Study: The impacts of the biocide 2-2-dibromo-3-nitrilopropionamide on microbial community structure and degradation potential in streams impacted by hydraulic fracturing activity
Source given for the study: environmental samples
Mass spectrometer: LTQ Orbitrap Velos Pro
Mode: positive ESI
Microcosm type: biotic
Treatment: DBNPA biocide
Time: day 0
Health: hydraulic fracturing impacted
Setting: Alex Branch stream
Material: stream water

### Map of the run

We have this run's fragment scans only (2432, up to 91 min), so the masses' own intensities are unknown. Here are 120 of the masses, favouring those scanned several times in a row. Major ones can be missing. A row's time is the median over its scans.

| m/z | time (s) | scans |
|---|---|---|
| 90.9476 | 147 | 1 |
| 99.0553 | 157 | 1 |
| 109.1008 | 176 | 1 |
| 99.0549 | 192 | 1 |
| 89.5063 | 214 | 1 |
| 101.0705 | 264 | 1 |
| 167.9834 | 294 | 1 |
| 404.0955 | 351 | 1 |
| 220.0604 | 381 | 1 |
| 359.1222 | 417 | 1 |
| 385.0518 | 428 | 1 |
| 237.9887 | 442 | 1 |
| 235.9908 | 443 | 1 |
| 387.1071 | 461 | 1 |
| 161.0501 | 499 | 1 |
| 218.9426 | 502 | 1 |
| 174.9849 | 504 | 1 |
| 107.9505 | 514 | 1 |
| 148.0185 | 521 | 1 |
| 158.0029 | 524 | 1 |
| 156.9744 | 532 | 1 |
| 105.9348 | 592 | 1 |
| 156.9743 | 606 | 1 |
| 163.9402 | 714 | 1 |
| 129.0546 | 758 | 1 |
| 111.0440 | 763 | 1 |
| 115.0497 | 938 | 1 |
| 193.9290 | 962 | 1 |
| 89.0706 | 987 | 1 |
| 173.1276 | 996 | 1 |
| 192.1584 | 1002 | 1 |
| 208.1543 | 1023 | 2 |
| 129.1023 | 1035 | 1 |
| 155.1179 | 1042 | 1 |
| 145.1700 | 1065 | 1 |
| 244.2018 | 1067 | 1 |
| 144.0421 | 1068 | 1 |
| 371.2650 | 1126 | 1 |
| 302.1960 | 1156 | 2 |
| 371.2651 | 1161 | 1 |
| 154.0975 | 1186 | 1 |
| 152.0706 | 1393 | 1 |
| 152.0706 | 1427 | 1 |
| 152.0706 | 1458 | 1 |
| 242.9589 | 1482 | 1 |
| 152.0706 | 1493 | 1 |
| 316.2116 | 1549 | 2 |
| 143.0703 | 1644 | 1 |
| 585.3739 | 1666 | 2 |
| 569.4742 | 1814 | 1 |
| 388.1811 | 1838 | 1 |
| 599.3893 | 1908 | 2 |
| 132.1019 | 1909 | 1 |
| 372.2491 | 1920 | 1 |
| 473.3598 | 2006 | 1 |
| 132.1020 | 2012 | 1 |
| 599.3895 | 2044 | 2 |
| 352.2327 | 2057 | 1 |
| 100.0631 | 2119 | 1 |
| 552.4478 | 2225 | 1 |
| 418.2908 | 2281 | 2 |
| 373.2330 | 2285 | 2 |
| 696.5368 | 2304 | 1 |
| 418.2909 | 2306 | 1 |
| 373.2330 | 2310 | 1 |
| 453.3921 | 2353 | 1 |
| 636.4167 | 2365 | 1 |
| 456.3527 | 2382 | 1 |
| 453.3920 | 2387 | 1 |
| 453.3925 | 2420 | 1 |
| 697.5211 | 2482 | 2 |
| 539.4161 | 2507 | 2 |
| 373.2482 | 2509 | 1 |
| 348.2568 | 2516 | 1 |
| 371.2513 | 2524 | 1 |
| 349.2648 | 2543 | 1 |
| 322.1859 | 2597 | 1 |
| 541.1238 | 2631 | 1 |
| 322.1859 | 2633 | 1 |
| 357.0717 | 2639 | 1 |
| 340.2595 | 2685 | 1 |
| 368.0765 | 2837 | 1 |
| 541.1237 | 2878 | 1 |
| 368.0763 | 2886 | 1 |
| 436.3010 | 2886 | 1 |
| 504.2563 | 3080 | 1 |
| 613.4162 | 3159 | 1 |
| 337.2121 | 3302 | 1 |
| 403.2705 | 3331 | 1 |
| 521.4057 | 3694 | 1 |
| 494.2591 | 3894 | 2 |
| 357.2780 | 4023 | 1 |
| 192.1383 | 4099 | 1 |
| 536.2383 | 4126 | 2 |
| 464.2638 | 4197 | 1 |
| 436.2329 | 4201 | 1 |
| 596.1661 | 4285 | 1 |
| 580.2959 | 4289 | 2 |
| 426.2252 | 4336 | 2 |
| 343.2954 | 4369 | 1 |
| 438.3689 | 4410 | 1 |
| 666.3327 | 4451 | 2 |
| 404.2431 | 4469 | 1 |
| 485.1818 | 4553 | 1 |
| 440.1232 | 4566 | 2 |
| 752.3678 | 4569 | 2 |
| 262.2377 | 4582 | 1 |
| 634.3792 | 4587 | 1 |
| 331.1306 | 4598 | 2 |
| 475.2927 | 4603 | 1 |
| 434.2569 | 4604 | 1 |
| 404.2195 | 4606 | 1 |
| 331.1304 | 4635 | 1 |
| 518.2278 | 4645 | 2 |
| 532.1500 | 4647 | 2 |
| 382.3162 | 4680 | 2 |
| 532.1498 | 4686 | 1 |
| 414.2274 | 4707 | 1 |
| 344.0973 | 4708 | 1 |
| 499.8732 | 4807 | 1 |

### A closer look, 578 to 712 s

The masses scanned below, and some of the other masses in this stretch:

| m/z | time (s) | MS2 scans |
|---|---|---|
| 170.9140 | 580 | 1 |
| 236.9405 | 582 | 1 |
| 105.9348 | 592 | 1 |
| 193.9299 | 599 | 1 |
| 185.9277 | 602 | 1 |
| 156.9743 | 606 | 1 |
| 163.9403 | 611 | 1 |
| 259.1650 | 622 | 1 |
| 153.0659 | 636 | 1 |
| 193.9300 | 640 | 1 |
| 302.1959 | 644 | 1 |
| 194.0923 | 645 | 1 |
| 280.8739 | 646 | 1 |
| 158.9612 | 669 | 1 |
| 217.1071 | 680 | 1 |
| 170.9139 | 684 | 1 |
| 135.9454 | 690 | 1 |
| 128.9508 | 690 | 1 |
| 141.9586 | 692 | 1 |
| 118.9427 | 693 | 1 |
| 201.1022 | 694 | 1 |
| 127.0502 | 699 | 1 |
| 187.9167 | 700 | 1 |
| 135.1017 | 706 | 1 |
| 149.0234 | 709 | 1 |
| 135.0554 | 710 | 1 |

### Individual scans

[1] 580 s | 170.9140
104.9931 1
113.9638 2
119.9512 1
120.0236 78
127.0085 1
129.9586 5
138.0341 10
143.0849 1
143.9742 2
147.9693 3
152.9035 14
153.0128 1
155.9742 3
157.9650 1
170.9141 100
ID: Reads as inorganic or metal-containing ion. This scan alone may not settle the call.

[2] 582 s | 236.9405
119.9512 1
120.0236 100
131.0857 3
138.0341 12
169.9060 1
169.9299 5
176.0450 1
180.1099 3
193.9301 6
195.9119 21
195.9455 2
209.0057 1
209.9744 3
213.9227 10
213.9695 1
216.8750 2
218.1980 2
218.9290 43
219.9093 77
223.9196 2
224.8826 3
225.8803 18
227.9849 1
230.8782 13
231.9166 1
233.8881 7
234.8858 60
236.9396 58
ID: Reads as inorganic or metal-containing ion.

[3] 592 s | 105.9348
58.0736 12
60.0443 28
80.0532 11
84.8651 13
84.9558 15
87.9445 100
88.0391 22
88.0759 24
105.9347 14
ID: Unknown.

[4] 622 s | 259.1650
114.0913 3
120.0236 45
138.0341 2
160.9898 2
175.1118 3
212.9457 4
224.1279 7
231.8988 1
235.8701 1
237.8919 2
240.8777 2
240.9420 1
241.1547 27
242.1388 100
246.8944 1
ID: Likely formula C12H22N2O4 ([M+H]+, ion C12H23N2O4+).
Peaks:
- 242.1388: C12H20NO4+ loss of NH3
- 241.1547: C12H21N2O3+ loss of H2O
- 224.1279: C12H18NO3+ loss of H2O + NH3
Candidates for C12H22N2O4 [M+H]+, with the chance of each:
- NC(=O)CCCCC(=O)NCCCCCC(=O)O (in silico) 0.12
- other 0.88

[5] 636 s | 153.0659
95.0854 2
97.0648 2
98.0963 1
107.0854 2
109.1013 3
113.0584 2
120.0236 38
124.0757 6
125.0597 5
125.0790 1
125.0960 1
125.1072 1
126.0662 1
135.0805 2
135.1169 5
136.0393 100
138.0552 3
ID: Tentative composition C7H9N2O2+. This ion alone may not settle the call.
Peaks:
- 136.0393: C7H6NO2+ loss of NH3

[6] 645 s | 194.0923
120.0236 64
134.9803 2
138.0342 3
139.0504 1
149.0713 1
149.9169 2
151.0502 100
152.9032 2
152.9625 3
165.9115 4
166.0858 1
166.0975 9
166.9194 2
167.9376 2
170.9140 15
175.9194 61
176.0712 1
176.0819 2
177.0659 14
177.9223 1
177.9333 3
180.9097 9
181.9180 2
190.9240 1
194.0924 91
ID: Tentative composition C9H12N3O2+.

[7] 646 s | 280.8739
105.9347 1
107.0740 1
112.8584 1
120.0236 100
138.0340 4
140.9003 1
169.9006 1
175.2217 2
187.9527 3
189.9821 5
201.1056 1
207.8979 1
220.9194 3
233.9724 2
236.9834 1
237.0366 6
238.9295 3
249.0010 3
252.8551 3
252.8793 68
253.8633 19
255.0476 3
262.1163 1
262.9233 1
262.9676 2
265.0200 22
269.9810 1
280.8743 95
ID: Precursor loses HCN to 253.8633, CO to 252.8793.

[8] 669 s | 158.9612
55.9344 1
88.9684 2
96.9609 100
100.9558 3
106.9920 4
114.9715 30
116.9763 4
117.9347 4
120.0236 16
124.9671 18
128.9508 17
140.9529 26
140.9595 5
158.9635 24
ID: Reads as inorganic or metal-containing ion.

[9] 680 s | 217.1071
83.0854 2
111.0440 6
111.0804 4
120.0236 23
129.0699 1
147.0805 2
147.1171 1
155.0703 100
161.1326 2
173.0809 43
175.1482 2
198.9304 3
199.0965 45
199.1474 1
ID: Tentative composition C10H17O5+. The call may need more than this one scan.
Peaks:
- 199.0965: C10H15O4+ loss of H2O
- 173.0809: C8H13O4+ loss of C2H4O
- 155.0703: C8H11O3+ loss of C2H6O2
- 111.0804: C7H11O+
- 111.0440: C6H7O2+
Candidates, with the chance of each:
- bis(2-hydroxyethyl) hexanedioate, O=C(CCCCC(=O)OCCO)OCCO as [M+H-H2O]+ 0.10
- Lactone G (AA-DEG), O=C1CCCCC(=O)OCCOCCO1 as [M+H]+ 0.10
- 6-[2-(2-hydroxyethoxy)ethoxy]-6-oxohexanoic acid, O=C(O)CCCCC(=O)OCCOCCO as [M+H-H2O]+ 0.07
- other 0.73

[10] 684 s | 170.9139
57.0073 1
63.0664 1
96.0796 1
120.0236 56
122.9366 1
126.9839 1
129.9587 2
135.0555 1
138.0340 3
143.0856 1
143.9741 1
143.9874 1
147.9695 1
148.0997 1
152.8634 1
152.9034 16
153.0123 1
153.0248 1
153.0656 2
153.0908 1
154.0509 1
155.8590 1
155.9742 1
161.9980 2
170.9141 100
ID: Reads as inorganic or metal-containing ion. This scan alone may not settle the call.

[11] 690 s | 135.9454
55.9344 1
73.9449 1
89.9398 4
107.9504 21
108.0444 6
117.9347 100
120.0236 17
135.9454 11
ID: Reads as inorganic or metal-containing ion.

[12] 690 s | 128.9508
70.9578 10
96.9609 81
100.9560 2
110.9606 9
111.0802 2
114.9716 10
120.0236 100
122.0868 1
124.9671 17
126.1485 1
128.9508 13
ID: Reads as inorganic or metal-containing ion.

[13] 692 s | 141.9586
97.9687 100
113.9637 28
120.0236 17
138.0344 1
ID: Reads as inorganic or metal-containing ion.

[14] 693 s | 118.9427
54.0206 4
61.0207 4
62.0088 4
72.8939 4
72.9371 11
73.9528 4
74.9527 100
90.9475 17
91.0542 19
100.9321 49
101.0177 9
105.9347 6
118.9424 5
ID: Reads as inorganic or metal-containing ion.

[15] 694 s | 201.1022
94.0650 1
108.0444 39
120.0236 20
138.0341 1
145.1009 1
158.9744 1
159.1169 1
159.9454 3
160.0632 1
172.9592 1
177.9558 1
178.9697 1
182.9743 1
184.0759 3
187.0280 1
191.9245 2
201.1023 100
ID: Tentatively 4,4`-Oxydianiline, Nc1ccc(Oc2ccc(N)cc2)cc1 (C12H12N2O, [M+H]+). Class: Benzene and substituted derivatives. This scan alone may not settle the call.
Peaks:
- 201.1023: precursor
- 184.0759: C12H10NO+ loss of NH3
- 108.0444: C6H6NO+ loss of C6H7N
Candidates for C12H12N2O [M+H]+, with the chance of each:
- 4,4`-Oxydianiline, Nc1ccc(Oc2ccc(N)cc2)cc1 0.56
- other 0.44

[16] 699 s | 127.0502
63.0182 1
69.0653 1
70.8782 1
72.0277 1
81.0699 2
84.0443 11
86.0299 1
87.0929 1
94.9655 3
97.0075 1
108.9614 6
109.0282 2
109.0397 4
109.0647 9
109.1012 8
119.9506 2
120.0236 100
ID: Likely formula C5H6N2O2 ([M+H]+, ion C5H7N2O2+). Much of the strong signal is not assigned to this ion.

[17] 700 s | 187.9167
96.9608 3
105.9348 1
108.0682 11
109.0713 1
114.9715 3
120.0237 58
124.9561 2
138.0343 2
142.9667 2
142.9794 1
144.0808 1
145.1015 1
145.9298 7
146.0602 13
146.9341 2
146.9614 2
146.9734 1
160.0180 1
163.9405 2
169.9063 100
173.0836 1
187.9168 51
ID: Reads as inorganic or metal-containing ion.

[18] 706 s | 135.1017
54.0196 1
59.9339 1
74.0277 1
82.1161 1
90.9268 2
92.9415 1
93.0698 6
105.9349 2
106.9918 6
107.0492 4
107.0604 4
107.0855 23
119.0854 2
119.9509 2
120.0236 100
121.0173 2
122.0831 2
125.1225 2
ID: Not annotated.

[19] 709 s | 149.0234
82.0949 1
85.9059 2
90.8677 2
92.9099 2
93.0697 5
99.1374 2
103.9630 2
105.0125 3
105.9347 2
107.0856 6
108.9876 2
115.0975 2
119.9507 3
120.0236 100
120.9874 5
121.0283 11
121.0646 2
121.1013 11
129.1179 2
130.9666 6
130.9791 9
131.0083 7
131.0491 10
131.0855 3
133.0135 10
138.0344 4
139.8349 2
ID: Tentative composition C8H5O3+. The call may need more than this one scan. Much of the strong signal is not assigned to this ion.

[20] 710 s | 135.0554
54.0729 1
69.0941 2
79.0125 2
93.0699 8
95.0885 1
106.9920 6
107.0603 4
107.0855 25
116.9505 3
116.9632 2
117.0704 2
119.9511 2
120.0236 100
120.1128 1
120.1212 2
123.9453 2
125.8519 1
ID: Likely formula C7H6N2O ([M+H]+, ion C7H7N2O+). Much of the strong signal is not assigned to this ion.

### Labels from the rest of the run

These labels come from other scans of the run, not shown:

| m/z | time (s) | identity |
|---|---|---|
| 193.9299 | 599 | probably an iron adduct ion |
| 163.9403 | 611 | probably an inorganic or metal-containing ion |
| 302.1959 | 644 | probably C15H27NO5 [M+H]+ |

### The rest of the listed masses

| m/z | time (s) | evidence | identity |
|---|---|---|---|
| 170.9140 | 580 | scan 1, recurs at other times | probably an inorganic or metal-containing ion (perhaps background, or a peak's tail) |
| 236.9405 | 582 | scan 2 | probably an inorganic or metal-containing ion |
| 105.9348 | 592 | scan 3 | unknown |
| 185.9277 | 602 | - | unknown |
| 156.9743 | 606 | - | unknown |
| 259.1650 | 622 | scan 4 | probably C12H22N2O4 [M+H]+ |
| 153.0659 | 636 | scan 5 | tentatively C7H9N2O2+ |
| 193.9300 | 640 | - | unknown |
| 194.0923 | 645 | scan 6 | tentatively C9H12N3O2+ |
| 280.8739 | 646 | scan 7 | unknown |
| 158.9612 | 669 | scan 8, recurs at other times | probably an inorganic or metal-containing ion (perhaps background, or a peak's tail) |
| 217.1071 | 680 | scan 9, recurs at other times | tentatively C10H17O5+ (perhaps background, or a peak's tail) |
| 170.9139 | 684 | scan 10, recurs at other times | probably an inorganic or metal-containing ion (perhaps background, or a peak's tail) |
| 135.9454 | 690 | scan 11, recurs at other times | probably an inorganic or metal-containing ion (perhaps background, or a peak's tail) |
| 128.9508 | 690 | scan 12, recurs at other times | probably an inorganic or metal-containing ion (perhaps background, or a peak's tail) |
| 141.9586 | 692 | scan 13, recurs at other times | probably an inorganic or metal-containing ion (perhaps background, or a peak's tail) |
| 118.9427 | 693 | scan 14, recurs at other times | probably an inorganic or metal-containing ion (perhaps background, or a peak's tail) |
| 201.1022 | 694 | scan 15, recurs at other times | tentatively 4,4`-Oxydianiline, C12H12N2O [M+H]+, usually a lab contaminant (perhaps background, or a peak's tail) |
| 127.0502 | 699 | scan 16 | probably C5H6N2O2 [M+H]+ (the spectrum may be mixed) |
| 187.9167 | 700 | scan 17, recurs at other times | probably an inorganic or metal-containing ion (perhaps background, or a peak's tail) |
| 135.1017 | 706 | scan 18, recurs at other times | unknown (perhaps background, or a peak's tail) |
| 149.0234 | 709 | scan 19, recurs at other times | tentatively C8H5O3+ (the spectrum may be mixed) (perhaps background, or a peak's tail) |
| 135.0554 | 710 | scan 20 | probably C7H6N2O [M+H]+ (the spectrum may be mixed) |